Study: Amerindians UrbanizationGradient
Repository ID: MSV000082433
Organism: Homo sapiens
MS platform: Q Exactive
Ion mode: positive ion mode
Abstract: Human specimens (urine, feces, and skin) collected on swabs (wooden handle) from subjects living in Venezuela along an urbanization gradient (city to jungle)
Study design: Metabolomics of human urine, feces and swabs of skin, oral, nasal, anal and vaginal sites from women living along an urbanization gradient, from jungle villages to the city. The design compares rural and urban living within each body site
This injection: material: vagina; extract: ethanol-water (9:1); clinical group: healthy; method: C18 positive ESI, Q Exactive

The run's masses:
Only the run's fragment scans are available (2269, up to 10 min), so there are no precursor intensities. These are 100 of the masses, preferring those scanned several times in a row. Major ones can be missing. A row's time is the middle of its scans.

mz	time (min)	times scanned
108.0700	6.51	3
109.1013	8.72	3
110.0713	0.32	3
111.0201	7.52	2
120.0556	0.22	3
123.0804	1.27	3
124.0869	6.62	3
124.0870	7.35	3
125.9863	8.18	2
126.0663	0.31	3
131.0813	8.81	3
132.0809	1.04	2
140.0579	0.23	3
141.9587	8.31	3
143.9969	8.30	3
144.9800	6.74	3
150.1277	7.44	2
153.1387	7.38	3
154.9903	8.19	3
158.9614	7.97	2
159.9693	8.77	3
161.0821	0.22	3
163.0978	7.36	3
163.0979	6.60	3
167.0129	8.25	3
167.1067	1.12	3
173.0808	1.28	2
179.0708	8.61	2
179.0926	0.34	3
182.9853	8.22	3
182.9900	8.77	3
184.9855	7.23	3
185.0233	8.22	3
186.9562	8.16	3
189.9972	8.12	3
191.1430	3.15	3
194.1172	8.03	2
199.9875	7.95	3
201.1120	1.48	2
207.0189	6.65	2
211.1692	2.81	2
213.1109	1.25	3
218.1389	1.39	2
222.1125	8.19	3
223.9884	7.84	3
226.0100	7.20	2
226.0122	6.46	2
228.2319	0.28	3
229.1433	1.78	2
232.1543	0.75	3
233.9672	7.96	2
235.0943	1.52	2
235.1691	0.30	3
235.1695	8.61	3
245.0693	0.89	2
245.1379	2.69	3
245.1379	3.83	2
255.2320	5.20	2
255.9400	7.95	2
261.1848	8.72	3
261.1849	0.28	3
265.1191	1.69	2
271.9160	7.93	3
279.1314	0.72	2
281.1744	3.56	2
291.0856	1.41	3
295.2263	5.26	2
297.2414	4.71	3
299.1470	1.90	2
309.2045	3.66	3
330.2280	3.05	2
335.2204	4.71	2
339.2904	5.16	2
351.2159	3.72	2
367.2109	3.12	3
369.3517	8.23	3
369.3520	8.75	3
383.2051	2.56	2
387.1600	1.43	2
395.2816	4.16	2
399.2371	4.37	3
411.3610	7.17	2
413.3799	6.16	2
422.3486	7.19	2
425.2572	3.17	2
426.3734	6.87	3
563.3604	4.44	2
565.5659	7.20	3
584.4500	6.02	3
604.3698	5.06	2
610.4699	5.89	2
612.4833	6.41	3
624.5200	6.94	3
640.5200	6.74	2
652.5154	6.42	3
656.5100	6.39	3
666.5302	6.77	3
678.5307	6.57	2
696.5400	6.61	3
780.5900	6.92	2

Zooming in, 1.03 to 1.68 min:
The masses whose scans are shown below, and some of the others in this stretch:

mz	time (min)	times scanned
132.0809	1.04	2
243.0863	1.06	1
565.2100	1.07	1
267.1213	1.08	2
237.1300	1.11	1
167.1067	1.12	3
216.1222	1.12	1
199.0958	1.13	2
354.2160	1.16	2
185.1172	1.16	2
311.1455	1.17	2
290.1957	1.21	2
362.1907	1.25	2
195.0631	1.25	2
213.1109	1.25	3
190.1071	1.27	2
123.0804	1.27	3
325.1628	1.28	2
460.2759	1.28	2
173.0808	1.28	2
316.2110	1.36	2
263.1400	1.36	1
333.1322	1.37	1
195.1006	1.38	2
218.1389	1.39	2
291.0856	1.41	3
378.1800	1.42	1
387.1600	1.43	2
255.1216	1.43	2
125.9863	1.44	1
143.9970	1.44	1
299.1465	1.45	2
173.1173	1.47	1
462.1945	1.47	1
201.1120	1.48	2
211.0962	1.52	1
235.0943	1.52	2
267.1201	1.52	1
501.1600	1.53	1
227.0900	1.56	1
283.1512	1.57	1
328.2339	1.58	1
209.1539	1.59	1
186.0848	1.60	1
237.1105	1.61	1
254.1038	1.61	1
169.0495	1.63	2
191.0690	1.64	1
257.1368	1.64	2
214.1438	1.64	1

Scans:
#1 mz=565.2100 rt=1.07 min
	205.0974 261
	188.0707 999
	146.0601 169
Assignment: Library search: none. No formula scored well.

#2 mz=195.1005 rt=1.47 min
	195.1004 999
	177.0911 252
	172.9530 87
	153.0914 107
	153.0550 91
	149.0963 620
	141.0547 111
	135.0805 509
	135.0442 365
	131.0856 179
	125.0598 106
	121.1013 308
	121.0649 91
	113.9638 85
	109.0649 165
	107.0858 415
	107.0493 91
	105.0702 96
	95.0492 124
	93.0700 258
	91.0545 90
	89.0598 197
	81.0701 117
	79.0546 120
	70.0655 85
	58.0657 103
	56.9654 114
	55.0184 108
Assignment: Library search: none. No formula scored well. Neutral losses: H2O to 177.0911, CH2O2 to 149.0963, CH2O2 + H2O to 131.0856. Fragments with one fitting formula: 153.0550 C8H9O3+, 149.0963 C10H13O+, 131.0856 C10H11+, 107.0858 C8H11+, 107.0493 C7H7O+, 105.0702 C8H9+, 93.0700 C7H9+, 91.0545 C7H7+, 89.0598 C4H9O2+, 81.0701 C6H9+, 79.0546 C6H7+, 70.0655 C4H8N+, 58.0657 C3H8N+, 55.0184 C3H3O+. Often a marker: 89.0598 (polyethylene glycol unit); isomers are possible.

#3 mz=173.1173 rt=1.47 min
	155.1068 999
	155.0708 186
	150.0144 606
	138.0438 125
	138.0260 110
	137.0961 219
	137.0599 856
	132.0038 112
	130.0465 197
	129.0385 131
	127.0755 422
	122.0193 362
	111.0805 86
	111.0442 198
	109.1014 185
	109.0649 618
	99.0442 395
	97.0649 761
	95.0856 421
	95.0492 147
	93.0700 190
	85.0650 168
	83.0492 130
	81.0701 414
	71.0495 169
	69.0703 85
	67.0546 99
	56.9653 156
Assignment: Likely formula C9H16O3 ([M+H]+, ion C9H17O3+).
Assigned peaks: 67.0546: C5H7+ (C4H10O3 lost); 69.0703: C5H9+ (C4H8O3 lost); 71.0495: C4H7O+ (C5H10O2 lost); 81.0701: C6H9+ (C3H8O3 lost); 83.0492: C5H7O+ (C4H10O2 lost); 85.0650: C5H9O+ (C4H8O2 lost); 93.0700: C7H9+; 95.0492: C6H7O+; 95.0856: C7H11+ (C2H6O3 lost); 97.0649: C6H9O+ (C3H8O2 lost); 99.0442: C5H7O2+ (C4H10O lost); 109.0649: C7H9O+; 109.1014: C8H13+ (CH2O2 + H2O lost); 111.0442: C6H7O2+; 111.0805: C7H11O+ (C2H6O2 lost); 127.0755: C7H11O2+ (C2H6O lost); 137.0961: C9H13O+ (2 H2O lost); 155.1068: C9H15O2+ (H2O lost)

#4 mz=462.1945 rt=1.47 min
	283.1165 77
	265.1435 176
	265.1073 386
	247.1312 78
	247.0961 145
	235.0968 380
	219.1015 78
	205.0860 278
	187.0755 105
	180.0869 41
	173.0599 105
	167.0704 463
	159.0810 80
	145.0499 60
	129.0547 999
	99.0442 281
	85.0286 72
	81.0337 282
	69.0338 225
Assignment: Tentative composition C20H32NO11+. A better scan would help confirm this.
Assigned peaks: 69.0338: C4H5O+; 81.0337: C5H5O+; 85.0286: C4H5O2+; 99.0442: C5H7O2+; 129.0547: C6H9O3+; 145.0499: C6H9O4+; 159.0810: C11H11O+; 167.0704: C9H11O3+; 173.0599: C11H9O2+; 180.0869: C6H14NO5+; 187.0755: C12H11O2+; 205.0860: C12H13O3+; 219.1015: C13H15O3+; 235.0968: C13H15O4+; 247.0961: C14H15O4+; 265.1073: C14H17O5+ (C6H15NO6 lost); 265.1435: C15H21O4+ (C5H11NO7 lost); 283.1165: C14H19O6+ (C6H13NO5 lost)

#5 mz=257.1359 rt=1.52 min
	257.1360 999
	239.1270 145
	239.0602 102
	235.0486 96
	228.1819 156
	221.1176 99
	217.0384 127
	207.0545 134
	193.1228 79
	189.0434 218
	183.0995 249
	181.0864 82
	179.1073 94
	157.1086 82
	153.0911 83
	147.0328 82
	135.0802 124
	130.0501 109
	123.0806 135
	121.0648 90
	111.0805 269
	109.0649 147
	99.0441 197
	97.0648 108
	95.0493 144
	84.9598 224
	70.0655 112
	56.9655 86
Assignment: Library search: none. No formula scored well. Fragments with one fitting formula: 70.0655 C4H8N+. Often a marker: 70.0655 (proline immonium); isomers are possible.

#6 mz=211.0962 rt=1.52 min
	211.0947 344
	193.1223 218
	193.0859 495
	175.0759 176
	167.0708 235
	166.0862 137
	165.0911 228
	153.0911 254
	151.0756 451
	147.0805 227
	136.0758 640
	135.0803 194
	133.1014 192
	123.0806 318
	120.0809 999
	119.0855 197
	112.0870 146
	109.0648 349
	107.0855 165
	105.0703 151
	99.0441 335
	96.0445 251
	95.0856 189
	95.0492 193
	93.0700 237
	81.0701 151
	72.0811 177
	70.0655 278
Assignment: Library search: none. No formula scored well. Neutral losses: H2O to 193.0859, CH2O2 to 165.0911, C2H4O2 to 151.0756, CH2O2 + H2O to 147.0805. Fragments with one fitting formula: 120.0809 C8H10N+, 119.0855 C9H11+, 107.0855 C8H11+, 105.0703 C8H9+, 95.0856 C7H11+, 93.0700 C7H9+, 81.0701 C6H9+, 72.0811 C4H10N+, 70.0655 C4H8N+. Often a marker: 120.0809 (phenylalanine immonium), 70.0655 (proline immonium); isomers are possible.

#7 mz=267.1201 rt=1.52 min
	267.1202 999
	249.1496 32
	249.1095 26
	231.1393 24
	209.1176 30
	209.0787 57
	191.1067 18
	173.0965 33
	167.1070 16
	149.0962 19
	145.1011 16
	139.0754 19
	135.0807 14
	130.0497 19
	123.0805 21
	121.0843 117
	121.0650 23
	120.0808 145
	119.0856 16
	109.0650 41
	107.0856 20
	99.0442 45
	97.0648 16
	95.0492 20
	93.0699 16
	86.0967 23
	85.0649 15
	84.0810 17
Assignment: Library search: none. No formula scored well. Neutral losses: H2O to 249.1095. Fragments with one fitting formula: 130.0497 C5H8NO3+, 120.0808 C8H10N+, 109.0650 C7H9O+, 107.0856 C8H11+, 99.0442 C5H7O2+, 93.0699 C7H9+, 86.0967 C5H12N+, 84.0810 C5H10N+. Often a marker: 120.0808 (phenylalanine immonium), 86.0967 (leucine or isoleucine immonium); isomers are possible.

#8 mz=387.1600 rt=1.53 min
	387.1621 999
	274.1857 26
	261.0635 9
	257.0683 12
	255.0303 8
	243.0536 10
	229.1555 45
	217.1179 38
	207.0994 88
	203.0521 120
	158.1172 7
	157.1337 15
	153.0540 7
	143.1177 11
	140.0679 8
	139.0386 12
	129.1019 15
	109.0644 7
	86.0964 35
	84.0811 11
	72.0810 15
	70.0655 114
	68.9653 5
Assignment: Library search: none. No formula scored well. Fragments with one fitting formula: 86.0964 C5H12N+, 84.0811 C5H10N+, 72.0810 C4H10N+, 70.0655 C4H8N+. Often a marker: 86.0964 (leucine or isoleucine immonium), 70.0655 (proline immonium); isomers are possible.

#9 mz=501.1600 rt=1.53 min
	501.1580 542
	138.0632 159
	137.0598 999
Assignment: Tentatively Kelampayoside A, COc1cc(OC2OC(COC3OCC(O)(CO)C3O)C(O)C(O)C2O)cc(OC)c1OC or a related isomer (C20H30O13, [M+Na]+).
Ranked candidates for C20H30O13 [M+Na]+: Kelampayoside A, COc1cc(OC2OC(COC3OCC(O)(CO)C3O)C(O)C(O)C2O)cc(OC)c1OC (10%); COc1cc(OC2OC(COC3OCC(O)C(O)C3O)C(O)C(O)C2O)cc(OC)c1OC (5%); other (85%)
Assigned peaks: 137.0598: C8H9O2+; 501.1580: precursor

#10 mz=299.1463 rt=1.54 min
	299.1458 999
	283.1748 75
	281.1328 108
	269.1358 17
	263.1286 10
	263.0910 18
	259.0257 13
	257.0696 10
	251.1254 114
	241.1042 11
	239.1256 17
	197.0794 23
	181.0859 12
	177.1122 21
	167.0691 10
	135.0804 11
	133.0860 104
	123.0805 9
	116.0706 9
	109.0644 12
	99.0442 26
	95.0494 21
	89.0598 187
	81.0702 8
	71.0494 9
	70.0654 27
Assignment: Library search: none. No formula scored well. Fragments with one fitting formula: 95.0494 C6H7O+, 89.0598 C4H9O2+, 70.0654 C4H8N+. Often a marker: 89.0598 (polyethylene glycol unit); isomers are possible.

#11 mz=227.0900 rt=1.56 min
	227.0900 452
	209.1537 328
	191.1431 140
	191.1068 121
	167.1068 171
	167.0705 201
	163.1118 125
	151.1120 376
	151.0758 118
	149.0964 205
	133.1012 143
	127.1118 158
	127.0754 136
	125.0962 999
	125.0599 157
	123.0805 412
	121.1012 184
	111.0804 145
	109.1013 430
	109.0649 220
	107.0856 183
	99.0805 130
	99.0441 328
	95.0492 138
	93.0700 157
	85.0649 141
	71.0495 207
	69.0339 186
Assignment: Tentative composition C11H15O5+. A better scan would help confirm this.
Ranked candidates for C11H14O5 [M+H]+: COc1cc(C(=O)CCO)cc(OC)c1O (15%); 3-hydroxy-1-(2-hydroxy-4,5-dimethoxyphenyl)propan-1-one, COc1cc(O)c(C(=O)CCO)cc1OC (14%); 3-hydroxy-1-(2-hydroxy-4,6-dimethoxyphenyl)propan-1-one, COc1cc(O)c(C(=O)CCO)c(OC)c1 (4%); other (67%)
Assigned peaks: 69.0339: C4H5O+ (C7H10O4 lost); 71.0495: C4H7O+ (C7H8O4 lost); 85.0649: C5H9O+ (C6H6O4 lost); 93.0700: C7H9+ (C4H6O5 lost); 95.0492: C6H7O+ (C5H8O4 lost); 99.0441: C5H7O2+ (C6H8O3 lost); 99.0805: C6H11O+ (C5H4O4 lost); 107.0856: C8H11+ (C3H4O5 lost); 109.0649: C7H9O+ (C4H6O4 lost); 109.1013: C8H13+ (C3H2O5 lost); 111.0804: C7H11O+ (C4H4O4 lost); 125.0599: C7H9O2+ (C4H6O3 lost); 127.0754: C7H11O2+ (C4H4O3 lost); 127.1118: C8H15O+ (C3O4 lost); 149.0964: C10H13O+ (CH2O4 lost); 151.0758: C9H11O2+ (C2H4O3 lost); 167.0705: C9H11O3+ (C2H4O2 lost); 227.0900: precursor

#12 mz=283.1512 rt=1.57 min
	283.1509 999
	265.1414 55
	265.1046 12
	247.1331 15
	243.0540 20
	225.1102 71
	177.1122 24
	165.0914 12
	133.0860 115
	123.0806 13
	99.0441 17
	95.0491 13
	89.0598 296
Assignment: Tentative composition C13H24NaO5+. A better scan would help confirm this.
Assigned peaks: 89.0598: C4H9O2+ (C9H15NaO3 lost); 95.0491: C6H7O+; 99.0441: C5H7O2+ (C8H17NaO3 lost); 165.0914: C10H13O2+; 177.1122: C8H17O4+ (C5H7NaO lost); 225.1102: C10H18NaO4+ (C3H6O lost); 265.1414: C13H22NaO4+ (H2O lost); 283.1509: precursor

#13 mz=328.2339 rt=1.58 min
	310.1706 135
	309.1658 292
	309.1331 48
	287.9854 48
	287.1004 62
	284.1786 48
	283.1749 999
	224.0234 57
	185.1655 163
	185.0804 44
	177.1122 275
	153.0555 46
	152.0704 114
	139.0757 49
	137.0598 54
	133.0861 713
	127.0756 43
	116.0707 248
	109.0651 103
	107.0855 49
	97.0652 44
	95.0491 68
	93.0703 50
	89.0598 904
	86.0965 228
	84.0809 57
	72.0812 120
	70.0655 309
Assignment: Tentative composition C14H34NO7+. A better scan would help confirm this.
Assigned peaks: 89.0598: C4H9O2+; 93.0703: C7H9+; 95.0491: C6H7O+; 97.0652: C6H9O+; 107.0855: C8H11+; 109.0651: C7H9O+; 127.0756: C7H11O2+; 137.0598: C8H9O2+; 139.0757: C8H11O2+; 152.0704: C8H10NO2+; 153.0555: C8H9O3+; 177.1122: C8H17O4+; 283.1749: C12H27O7+ (C2H7N lost)

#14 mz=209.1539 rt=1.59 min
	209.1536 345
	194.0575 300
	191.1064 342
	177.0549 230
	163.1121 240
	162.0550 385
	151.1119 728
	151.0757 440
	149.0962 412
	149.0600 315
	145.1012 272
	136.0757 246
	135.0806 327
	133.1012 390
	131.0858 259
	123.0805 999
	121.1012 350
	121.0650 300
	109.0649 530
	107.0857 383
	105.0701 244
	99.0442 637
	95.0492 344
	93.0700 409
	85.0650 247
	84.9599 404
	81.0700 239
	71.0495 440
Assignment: Likely formula C13H20O2 ([M+H]+, ion C13H21O2+).
Assigned peaks: 71.0495: C4H7O+ (C9H14O lost); 81.0700: C6H9+ (C7H12O2 lost); 85.0650: C5H9O+ (C8H12O lost); 93.0700: C7H9+ (C6H12O2 lost); 95.0492: C6H7O+ (C7H14O lost); 99.0442: C5H7O2+ (C8H14 lost); 105.0701: C8H9+ (C5H12O2 lost); 107.0857: C8H11+ (C5H10O2 lost); 109.0649: C7H9O+ (C6H12O lost); 121.0650: C8H9O+ (C5H12O lost); 131.0858: C10H11+; 145.1012: C11H13+; 149.0962: C10H13O+ (C3H8O lost); 151.0757: C9H11O2+ (C4H10 lost); 151.1119: C10H15O+ (C3H6O lost); 163.1121: C11H15O+ (C2H6O lost); 209.1536: precursor

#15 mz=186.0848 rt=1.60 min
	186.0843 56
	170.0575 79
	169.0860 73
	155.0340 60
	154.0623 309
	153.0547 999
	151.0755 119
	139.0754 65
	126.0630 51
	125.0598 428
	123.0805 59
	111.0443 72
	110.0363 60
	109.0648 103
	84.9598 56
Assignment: Likely formula C9H12O4 ([M+H]+, ion C9H13O4+). The selected precursor is its M+1 isotope peak.

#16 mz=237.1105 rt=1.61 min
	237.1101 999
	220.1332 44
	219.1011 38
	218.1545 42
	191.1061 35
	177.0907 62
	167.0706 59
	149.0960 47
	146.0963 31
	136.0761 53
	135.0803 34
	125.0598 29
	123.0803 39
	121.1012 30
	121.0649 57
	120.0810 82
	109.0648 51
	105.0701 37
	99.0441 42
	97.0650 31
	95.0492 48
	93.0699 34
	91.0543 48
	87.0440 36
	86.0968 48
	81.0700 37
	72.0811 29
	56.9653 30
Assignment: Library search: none. No formula scored well. Neutral losses: H2O to 219.1011, CH2O2 to 191.1061, C2H4O2 to 177.0907. Fragments with one fitting formula: 146.0963 C10H12N+, 120.0810 C8H10N+, 105.0701 C8H9+, 97.0650 C6H9O+, 93.0699 C7H9+, 91.0543 C7H7+, 87.0440 C4H7O2+, 86.0968 C5H12N+, 81.0700 C6H9+, 72.0811 C4H10N+. Often a marker: 120.0810 (phenylalanine immonium), 91.0543 (benzyl or tropylium), 86.0968 (leucine or isoleucine immonium); isomers are possible.

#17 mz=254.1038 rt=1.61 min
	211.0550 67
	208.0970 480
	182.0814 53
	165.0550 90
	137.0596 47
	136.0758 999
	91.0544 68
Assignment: [M+H]+ of C12H15NO5, probably N-Lactoyl-tyrosine (N-Lac-Tyr), CC(O)C(=O)NC(Cc1ccc(O)cc1)C(=O)O. Likely class: Carboxylic acids and derivatives.
Ranked candidates for C12H15NO5 [M+H]+: N-Lactoyl-tyrosine (N-Lac-Tyr), CC(O)C(=O)NC(Cc1ccc(O)cc1)C(=O)O (87%); other (13%)
Assigned peaks: 91.0544: C7H7+ benzyl/tropylium; 136.0758: C8H10NO+ tyrosine immonium; 137.0596: C8H9O2+ (C4H7NO3 lost); 165.0550: C9H9O3+ from *C(Cc1ccc(O)cc1)C(=O)O; 182.0814: C9H12NO3+ from *NC(Cc1ccc(O)cc1)C(=O)O; 208.0970: C11H14NO3+ (CH2O2 lost)

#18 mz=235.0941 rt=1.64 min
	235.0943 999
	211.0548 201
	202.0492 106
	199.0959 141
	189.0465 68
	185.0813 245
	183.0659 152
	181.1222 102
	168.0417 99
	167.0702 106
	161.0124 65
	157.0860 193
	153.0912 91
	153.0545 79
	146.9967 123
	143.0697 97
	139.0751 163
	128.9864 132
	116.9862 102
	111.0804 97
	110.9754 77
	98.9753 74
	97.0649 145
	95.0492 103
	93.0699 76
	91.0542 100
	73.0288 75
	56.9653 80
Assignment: Likely formula C11H16O4 ([M+Na]+, ion C11H16NaO4+). A better scan would help confirm this.
Assigned peaks: 73.0288: C3H5O2+ (C8H11NaO2 lost); 91.0542: C7H7+ (C4H9NaO4 lost); 93.0699: C7H9+ (C4H7NaO4 lost); 95.0492: C6H7O+ (C5H9NaO3 lost); 97.0649: C6H9O+ (C5H7NaO3 lost); 111.0804: C7H11O+ (C4H5NaO3 lost); 139.0751: C8H11O2+ (C3H5NaO2 lost); 143.0697: C7H11O3+ (C4H5NaO lost); 153.0545: C8H9O3+ (C3H7NaO lost); 153.0912: C9H13O2+ (C2H3NaO2 lost); 157.0860: C8H13O3+ (C3H3NaO lost); 167.0702: C9H11O3+ (C2H5NaO lost); 183.0659: C9H11O4+ (C2H5Na lost); 185.0813: C9H13O4+ (C2H3Na lost); 199.0959: C10H15O4+ (CHNa lost); 235.0943: precursor

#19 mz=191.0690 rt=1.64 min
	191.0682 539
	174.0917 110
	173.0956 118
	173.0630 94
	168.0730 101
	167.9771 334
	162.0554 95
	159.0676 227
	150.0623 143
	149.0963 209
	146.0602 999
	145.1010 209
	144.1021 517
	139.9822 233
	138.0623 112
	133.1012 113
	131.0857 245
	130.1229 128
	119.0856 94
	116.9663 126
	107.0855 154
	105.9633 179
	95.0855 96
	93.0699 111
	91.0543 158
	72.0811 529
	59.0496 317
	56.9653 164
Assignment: Tentative composition C9H12NaO3+. A better scan would help confirm this. Much of the strong signal is not assigned to this ion.

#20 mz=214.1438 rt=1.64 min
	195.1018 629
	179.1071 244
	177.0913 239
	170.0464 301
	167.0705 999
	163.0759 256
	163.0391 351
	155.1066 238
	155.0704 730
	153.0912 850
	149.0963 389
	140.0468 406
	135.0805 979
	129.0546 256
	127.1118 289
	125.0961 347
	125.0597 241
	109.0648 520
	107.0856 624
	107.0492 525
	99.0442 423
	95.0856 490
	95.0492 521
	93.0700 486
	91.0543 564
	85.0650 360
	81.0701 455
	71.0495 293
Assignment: Likely formula C11H16O3 ([M+NH4]+, ion C11H20NO3+).
Assigned peaks: 71.0495: C4H7O+ (C7H13NO2 lost); 81.0701: C6H9+ (C5H11NO3 lost); 85.0650: C5H9O+ (C6H11NO2 lost); 91.0543: C7H7+; 93.0700: C7H9+ (C4H11NO3 lost); 95.0492: C6H7O+ (C5H13NO2 lost); 95.0856: C7H11+ (C4H9NO3 lost); 99.0442: C5H7O2+ (C6H13NO lost); 107.0492: C7H7O+; 107.0856: C8H11+ (C3H9NO3 lost); 109.0648: C7H9O+ (C4H11NO2 lost); 125.0597: C7H9O2+ (C4H11NO lost); 127.1118: C8H15O+ (C3H5NO2 lost); 129.0546: C6H9O3+ (C5H11N lost); 140.0468: C7H8O3+•; 149.0963: C10H13O+; 153.0912: C9H13O2+ (C2H7NO lost); 155.0704: C8H11O3+ (C3H9N lost); 155.1066: C9H15O2+ (C2H5NO lost); 179.1071: C11H15O2+ (H2O + NH3 lost)

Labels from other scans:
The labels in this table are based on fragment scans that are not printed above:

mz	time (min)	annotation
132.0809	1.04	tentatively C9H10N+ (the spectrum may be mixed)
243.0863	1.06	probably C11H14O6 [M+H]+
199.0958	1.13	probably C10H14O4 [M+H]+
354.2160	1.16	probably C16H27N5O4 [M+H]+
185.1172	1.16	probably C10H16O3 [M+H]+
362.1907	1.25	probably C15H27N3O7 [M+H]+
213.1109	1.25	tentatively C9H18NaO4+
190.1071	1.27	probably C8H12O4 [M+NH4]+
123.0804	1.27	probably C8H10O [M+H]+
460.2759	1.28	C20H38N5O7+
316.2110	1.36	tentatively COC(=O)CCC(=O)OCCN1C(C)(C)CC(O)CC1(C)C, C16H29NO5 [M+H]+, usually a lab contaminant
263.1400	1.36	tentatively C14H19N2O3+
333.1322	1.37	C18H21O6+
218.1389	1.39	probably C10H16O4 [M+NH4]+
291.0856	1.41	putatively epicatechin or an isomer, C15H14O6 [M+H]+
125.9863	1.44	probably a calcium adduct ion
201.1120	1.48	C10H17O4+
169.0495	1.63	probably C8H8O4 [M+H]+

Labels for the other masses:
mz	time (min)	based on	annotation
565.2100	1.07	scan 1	not assigned
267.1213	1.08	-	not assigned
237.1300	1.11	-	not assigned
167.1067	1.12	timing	probably [M+H-H2O]+ of the molecule that gives 185.1172 (C10H16O3)
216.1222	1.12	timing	probably [M+NH4]+ of the molecule that gives 199.0958 (C10H14O4)
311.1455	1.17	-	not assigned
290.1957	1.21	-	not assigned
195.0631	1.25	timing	probably [M+Na]+ of the molecule that gives 190.1071 (C8H12O4)
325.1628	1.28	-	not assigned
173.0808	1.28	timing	probably [M+H]+ of the molecule that gives 190.1071 (C8H12O4)
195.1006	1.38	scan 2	not assigned
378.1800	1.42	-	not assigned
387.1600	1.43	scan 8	not assigned
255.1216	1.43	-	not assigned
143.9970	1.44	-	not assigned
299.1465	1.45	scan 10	not assigned
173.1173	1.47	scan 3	probably C9H16O3 [M+H]+
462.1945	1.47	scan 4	tentatively C20H32NO11+
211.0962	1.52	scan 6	not assigned
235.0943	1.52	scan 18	probably C11H16O4 [M+Na]+
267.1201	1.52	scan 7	not assigned
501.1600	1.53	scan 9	tentatively Kelampayoside A or an isomer, C20H30O13 [M+Na]+
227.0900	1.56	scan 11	tentatively C11H15O5+
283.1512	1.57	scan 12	tentatively C13H24NaO5+
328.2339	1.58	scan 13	tentatively C14H34NO7+
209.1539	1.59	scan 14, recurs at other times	probably C13H20O2 [M+H]+ (perhaps background, or a peak's tail)
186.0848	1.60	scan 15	perhaps an isotope peak of C9H13O4+
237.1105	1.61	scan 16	not assigned
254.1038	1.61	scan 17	likely N-Lactoyl-tyrosine (N-Lac-Tyr), C12H15NO5 [M+H]+
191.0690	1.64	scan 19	tentatively C9H12NaO3+ (the spectrum may be mixed)
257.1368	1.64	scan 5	not assigned
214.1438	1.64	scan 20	probably C11H16O3 [M+NH4]+

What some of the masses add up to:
- At 1.13 min, 2 masses probably come from one molecule, C10H14O4: 199.0958 [M+H]+ and 216.1222 [M+NH4]+.
- At 1.16 min, 2 masses probably come from one molecule, C10H16O3: 185.1172 [M+H]+ and 167.1067 [M+H-H2O]+.
- At 1.27 min, 3 masses probably come from one molecule, C8H12O4: 190.1071 [M+NH4]+, 173.0808 [M+H]+ and 195.0631 [M+Na]+.